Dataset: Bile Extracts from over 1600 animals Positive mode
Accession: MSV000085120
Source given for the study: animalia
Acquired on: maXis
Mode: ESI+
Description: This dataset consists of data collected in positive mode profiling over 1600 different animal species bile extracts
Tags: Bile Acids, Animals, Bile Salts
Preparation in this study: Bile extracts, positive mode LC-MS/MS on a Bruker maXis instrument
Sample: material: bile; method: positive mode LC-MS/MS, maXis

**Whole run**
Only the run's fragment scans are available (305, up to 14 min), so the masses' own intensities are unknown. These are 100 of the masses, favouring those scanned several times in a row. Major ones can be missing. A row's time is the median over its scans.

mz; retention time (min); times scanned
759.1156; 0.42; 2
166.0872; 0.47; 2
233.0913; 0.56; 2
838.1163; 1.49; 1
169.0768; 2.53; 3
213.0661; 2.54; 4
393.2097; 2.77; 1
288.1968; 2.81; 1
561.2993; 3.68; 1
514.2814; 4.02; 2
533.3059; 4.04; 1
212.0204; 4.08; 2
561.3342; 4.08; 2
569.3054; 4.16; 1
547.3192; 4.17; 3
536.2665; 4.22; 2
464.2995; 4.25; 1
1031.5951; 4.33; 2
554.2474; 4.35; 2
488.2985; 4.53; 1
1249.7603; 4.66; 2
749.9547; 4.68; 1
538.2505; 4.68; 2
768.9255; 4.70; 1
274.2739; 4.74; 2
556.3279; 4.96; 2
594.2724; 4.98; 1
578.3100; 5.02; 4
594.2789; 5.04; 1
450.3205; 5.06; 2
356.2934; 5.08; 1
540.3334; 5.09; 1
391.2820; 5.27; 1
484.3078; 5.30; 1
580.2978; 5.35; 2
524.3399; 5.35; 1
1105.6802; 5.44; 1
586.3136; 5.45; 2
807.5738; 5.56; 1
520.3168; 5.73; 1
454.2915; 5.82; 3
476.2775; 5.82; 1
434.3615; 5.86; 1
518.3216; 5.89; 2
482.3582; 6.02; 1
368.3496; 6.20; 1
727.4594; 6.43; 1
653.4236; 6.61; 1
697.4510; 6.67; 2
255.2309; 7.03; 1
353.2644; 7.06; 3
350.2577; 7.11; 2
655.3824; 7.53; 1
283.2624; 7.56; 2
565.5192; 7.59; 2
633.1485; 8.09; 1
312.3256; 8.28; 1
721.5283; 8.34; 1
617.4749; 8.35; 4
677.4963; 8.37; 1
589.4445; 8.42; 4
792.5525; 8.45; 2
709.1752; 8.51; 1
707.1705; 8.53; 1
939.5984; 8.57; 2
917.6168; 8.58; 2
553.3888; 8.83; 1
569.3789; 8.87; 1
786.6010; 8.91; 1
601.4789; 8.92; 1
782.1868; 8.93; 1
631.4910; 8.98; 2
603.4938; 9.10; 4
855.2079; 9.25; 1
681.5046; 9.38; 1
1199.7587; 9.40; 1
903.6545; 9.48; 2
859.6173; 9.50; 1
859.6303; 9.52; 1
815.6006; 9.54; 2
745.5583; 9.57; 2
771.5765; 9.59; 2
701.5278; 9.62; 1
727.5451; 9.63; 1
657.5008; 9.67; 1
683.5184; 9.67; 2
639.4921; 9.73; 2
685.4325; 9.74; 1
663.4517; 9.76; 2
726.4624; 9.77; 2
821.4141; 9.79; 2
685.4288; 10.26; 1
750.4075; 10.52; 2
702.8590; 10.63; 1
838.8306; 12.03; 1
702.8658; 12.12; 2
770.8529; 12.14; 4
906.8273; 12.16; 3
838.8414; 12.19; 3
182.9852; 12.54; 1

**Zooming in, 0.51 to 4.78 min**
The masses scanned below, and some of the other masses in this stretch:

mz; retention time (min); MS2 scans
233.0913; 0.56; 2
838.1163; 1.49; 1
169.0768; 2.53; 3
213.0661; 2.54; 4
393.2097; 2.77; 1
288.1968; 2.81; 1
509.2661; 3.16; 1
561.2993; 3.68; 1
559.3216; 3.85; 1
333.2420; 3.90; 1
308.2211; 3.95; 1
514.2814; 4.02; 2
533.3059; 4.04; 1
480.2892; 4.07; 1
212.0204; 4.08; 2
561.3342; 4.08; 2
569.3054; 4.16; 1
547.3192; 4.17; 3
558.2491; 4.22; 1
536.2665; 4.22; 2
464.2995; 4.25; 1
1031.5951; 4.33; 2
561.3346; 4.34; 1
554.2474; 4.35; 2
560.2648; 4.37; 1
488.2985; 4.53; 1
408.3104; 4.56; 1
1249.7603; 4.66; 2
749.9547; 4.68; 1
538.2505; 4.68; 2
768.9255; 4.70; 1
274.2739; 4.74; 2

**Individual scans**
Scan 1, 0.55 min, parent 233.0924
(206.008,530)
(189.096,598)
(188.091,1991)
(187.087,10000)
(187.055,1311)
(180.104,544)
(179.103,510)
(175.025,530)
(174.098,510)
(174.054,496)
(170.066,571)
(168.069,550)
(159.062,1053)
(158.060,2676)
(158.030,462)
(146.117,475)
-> Precursor loses CH2O2 to 187.087, C2H5NO2 to 158.060. Best ion formula, uncertain: C12H13N2O3+. This scan alone may not settle the call.

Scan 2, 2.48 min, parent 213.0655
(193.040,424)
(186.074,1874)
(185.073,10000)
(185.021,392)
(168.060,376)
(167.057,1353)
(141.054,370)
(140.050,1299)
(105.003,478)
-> Precursor loses CO to 185.073. Likely formula C12H8N2O2 ([M+H]+, ion C12H9N2O2+). This scan alone may not settle the call.
Candidates for C12H8N2O2 [M+H]+, with the chance of each: 9H-beta-carboline-3-carboxylic acid, O=C(O)c1cc2c3ccccc3nc-2c[nH]1 (0.11) | 9H-pyrido[3,4-b]indole-3-carboxylic acid, O=C(O)c1cc2c(cn1)[nH]c1ccccc12 (0.04) | none of these (0.85)

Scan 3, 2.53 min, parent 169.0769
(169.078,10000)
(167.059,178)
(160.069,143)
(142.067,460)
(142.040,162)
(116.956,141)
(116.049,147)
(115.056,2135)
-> Precursor loses HCN to 142.067. Assigned product ions: 142.067 C10H8N+, 115.056 C9H7+. Tentatively Norharman, c1ccc2c(c1)[nH]c1cnccc12 (C11H8N2, [M+H]+).
Candidates for C11H8N2 [M+H]+, with the chance of each: Norharman, c1ccc2c(c1)[nH]c1cnccc12 (0.61) | Carboline, c1ccc2c(c1)[nH]c1ncccc12 (0.04) | none of these (0.35)

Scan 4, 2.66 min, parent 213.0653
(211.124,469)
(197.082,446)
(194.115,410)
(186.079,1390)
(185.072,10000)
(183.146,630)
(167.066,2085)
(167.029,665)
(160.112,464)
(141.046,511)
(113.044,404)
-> Precursor loses CO to 185.072. Likely formula C12H8N2O2 ([M+H]+, ion C12H9N2O2+). This scan alone may not settle the call.
Candidates for C12H8N2O2 [M+H]+, with the chance of each: 9H-beta-carboline-3-carboxylic acid, O=C(O)c1cc2c3ccccc3nc-2c[nH]1 (0.11) | 9H-pyrido[3,4-b]indole-3-carboxylic acid, O=C(O)c1cc2c(cn1)[nH]c1ccccc12 (0.04) | none of these (0.85)

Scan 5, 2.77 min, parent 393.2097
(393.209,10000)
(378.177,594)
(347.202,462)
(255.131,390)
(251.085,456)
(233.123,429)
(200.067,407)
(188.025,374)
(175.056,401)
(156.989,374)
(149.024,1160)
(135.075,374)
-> Best ion formula, uncertain: C16H34NaO9+. This ion alone may not settle the call.

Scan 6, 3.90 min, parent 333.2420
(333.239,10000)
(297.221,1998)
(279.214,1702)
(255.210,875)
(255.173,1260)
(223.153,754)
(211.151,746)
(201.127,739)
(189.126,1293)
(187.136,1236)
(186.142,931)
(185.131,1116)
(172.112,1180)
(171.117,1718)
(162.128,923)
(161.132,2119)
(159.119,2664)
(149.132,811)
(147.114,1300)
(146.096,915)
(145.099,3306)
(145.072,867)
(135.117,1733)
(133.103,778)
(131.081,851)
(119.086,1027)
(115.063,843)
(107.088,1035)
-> Precursor loses 2 H2O to 297.221, 3 H2O to 279.214. Small ions: 135.117 C10H15+, 133.103 C10H13+, 119.086 C9H11+. No confident formula. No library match.

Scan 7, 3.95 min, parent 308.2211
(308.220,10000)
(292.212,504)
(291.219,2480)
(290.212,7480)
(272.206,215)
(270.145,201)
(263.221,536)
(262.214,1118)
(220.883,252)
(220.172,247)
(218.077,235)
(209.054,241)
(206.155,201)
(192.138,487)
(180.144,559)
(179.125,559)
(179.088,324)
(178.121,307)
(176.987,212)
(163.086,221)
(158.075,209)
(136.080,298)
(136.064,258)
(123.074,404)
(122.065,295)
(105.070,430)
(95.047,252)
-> Precursor loses H2O to 290.212. Likely formula C18H29NO3 ([M+H]+, ion C18H30NO3+). This scan alone may not settle the call.
Candidates for C18H29NO3 [M+H]+, with the chance of each: O=C(O)CC1(CN2CC3(CCCCC3)CC2=O)CCCCC1 (0.25) | none of these (0.75)

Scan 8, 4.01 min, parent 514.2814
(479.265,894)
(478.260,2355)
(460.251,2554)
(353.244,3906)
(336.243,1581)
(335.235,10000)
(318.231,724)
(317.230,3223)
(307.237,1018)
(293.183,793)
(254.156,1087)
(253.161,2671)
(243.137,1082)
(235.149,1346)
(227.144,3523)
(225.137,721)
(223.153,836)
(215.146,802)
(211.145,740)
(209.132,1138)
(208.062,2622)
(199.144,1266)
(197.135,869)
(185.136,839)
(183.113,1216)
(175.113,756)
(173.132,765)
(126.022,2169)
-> Precursor loses 2 H2O to 478.260, 3 H2O to 460.251. Fragment formulas: 227.144 C16H19O+, 208.062 C10H10NO4+. Composition C26H44NO7S+; not identified further.

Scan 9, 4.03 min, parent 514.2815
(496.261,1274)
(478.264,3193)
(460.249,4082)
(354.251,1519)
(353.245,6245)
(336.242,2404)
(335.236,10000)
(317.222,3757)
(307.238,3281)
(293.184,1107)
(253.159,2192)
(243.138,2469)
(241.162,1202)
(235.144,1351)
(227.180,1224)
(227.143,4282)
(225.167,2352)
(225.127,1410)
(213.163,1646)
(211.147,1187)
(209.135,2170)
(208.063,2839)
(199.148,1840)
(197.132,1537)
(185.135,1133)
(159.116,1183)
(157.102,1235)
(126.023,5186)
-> Precursor loses 2 H2O to 478.264, 3 H2O to 460.249. Assigned product ions: 478.264 C26H40NO5S+, 335.236 C24H31O+, 227.143 C16H19O+, 126.023 C2H8NO3S+. Tentatively 7-oxo-taurodeoxycholate, CC(CCC(=O)NCCS(=O)(=O)O)C1CCC2C3C(=O)CC4CC(O)CCC4(C)C3CC(O)C12C (C26H43NO7S, [M+H]+).
Candidates for C26H43NO7S [M+H]+, with the chance of each: 7-oxo-taurodeoxycholate, CC(CCC(=O)NCCS(=O)(=O)O)C1CCC2C3C(=O)CC4CC(O)CCC4(C)C3CC(O)C12C (0.51) | none of these (0.49)

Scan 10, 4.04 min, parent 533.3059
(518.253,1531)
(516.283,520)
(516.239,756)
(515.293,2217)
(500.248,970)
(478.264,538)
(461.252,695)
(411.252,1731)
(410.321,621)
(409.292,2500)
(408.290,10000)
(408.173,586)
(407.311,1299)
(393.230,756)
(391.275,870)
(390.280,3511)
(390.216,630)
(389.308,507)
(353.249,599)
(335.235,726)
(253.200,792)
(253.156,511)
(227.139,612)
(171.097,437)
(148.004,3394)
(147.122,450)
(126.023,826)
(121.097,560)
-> Small ions: 121.097 C4H13N2O2+. Ranked ion formulas (unconfirmed): C29H45N2O5S+, score 0.13. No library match.

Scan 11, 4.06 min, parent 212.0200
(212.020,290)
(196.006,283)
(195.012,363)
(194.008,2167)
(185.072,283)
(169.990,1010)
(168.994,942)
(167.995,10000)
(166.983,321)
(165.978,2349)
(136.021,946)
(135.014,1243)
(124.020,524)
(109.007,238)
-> Precursor loses C2H6O to 165.978. Fragment formulas: 194.008 C9H8NS2+, 167.995 C7H6NS2+, 165.978 C7H4NS2+, 136.021 C7H6NS+. Likely 2-(1,3-benzothiazol-2-ylsulfanyl)ethanol, OCCSc1nc2ccccc2s1 (C9H9NOS2, [M+H]+). Likely class: Benzothiazoles.
Candidates for C9H9NOS2 [M+H]+, with the chance of each: 2-(1,3-benzothiazol-2-ylsulfanyl)ethanol, OCCSc1nc2ccccc2s1 (0.73) | 1-(1,3-benzothiazol-2-ylsulfanyl)ethanol, CC(O)Sc1nc2ccccc2s1 (0.03) | 2-(2,1-benzothiazol-3-ylsulfanyl)ethanol, OCCSc1snc2ccccc12 (0.03) | none of these (0.21)

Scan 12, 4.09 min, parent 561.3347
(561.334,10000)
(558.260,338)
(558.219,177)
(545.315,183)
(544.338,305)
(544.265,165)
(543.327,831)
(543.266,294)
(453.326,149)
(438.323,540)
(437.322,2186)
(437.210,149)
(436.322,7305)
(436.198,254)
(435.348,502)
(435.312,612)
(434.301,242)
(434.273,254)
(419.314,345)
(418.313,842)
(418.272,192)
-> Precursor loses H2O to 543.327. Ranked ion formulas (unconfirmed): C31H49N2O5S+, score 0.19; C27H49N2O10+, score 0.09. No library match.

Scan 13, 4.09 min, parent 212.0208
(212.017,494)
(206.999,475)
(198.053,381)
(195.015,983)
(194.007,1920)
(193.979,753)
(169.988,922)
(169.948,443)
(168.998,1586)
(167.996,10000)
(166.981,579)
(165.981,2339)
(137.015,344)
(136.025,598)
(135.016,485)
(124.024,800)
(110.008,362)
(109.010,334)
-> Precursor loses C2H6O to 165.981. Likely 2-(1,3-benzothiazol-2-ylsulfanyl)ethanol, OCCSc1nc2ccccc2s1 (C9H9NOS2, [M+H]+). This scan alone may not settle the call.
Candidates for C9H9NOS2 [M+H]+, with the chance of each: 2-(1,3-benzothiazol-2-ylsulfanyl)ethanol, OCCSc1nc2ccccc2s1 (0.74) | none of these (0.26)

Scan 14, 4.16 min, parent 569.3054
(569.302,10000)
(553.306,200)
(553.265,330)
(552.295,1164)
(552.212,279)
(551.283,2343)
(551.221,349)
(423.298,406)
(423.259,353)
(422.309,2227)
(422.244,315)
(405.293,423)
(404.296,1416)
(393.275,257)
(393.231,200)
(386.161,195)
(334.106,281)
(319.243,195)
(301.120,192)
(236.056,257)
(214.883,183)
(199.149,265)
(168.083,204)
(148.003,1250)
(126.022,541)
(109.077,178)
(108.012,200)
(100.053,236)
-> Precursor loses C6H8O6 to 393.275. Small ions: 109.077 C6H9N2+. No confident formula. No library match.

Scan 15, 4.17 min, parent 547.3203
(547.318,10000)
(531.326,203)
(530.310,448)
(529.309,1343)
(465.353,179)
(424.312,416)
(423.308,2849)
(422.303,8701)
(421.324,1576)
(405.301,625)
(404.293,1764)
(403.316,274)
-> Precursor loses H2O to 529.309. Ranked ion formulas (unconfirmed): C26H47N2O10+, score 0.31; C30H47N2O5S+, score 0.29; C33H43N2O5+, score 0.16. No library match.

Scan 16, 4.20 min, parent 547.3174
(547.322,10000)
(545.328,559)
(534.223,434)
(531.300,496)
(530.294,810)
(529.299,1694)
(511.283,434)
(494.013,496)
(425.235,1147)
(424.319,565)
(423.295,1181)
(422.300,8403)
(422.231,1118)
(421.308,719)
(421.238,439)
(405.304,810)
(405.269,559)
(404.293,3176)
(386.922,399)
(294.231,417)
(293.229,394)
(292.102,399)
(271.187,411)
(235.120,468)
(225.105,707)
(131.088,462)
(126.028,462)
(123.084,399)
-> Best ion formula, uncertain: C27H48NO8S+. The selected precursor is its M+1 isotope peak.

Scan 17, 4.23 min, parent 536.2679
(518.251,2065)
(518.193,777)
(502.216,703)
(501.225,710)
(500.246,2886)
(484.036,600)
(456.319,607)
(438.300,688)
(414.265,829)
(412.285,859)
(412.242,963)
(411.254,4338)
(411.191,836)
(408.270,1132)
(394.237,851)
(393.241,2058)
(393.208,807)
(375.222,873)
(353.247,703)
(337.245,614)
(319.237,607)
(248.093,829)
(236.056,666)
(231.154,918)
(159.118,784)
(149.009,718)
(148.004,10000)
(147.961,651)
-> Precursor loses 2 H2O to 500.246. Best ion formula, uncertain: C26H43NNaO7S+.

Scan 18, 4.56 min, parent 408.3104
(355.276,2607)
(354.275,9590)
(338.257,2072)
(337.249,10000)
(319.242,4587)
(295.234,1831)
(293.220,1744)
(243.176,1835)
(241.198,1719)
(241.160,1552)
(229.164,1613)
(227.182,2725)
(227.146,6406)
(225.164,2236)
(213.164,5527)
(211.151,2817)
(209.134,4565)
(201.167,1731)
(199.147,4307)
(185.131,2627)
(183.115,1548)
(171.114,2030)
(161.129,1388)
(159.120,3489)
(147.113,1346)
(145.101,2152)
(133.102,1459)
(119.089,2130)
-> Best ion formula, uncertain: C24H42NO4+. This scan alone may not settle the call.

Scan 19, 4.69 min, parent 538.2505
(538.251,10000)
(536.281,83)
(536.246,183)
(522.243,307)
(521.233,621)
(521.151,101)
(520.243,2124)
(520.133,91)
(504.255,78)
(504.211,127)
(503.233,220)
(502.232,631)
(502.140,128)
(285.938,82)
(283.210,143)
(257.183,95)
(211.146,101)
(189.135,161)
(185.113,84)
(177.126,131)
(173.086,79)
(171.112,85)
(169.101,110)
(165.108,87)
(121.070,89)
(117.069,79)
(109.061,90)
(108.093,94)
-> Precursor loses H2O to 520.243, 2 H2O to 502.232. No confident formula. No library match.

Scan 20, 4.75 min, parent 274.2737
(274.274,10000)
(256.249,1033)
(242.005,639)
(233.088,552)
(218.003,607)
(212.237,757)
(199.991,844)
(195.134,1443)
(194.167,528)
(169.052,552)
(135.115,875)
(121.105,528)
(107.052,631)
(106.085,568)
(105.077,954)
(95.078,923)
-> Best ion formula, uncertain: C16H36NO2+.

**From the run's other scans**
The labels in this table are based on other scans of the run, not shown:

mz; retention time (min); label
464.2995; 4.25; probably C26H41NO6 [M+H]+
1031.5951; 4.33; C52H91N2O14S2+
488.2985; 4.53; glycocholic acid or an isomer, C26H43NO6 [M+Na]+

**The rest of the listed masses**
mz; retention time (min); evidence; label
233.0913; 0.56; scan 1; tentatively C12H13N2O3+
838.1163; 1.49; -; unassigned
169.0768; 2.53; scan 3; tentatively Norharman, C11H8N2 [M+H]+
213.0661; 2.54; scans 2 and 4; probably C12H8N2O2 [M+H]+
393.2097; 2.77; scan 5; tentatively C16H34NaO9+
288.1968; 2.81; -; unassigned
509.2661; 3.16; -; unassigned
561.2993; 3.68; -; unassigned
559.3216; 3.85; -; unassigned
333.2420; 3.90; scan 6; unassigned
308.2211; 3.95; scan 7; probably C18H29NO3 [M+H]+
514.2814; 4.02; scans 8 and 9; tentatively 7-oxo-taurodeoxycholate, C26H43NO7S [M+H]+
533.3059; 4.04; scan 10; unassigned
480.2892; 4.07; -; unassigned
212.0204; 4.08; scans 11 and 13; likely 2-(1,3-benzothiazol-2-ylsulfanyl)ethanol, C9H9NOS2 [M+H]+, usually a lab contaminant
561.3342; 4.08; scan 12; unassigned
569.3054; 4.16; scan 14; unassigned
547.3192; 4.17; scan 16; perhaps an isotope peak of C27H48NO8S+
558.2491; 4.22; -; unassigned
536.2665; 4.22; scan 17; tentatively C26H43NNaO7S+
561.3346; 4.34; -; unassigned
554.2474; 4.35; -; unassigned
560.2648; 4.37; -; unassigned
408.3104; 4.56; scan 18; tentatively C24H42NO4+
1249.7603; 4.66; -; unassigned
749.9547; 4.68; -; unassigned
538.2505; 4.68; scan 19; unassigned
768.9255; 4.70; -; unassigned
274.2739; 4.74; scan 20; tentatively C16H36NO2+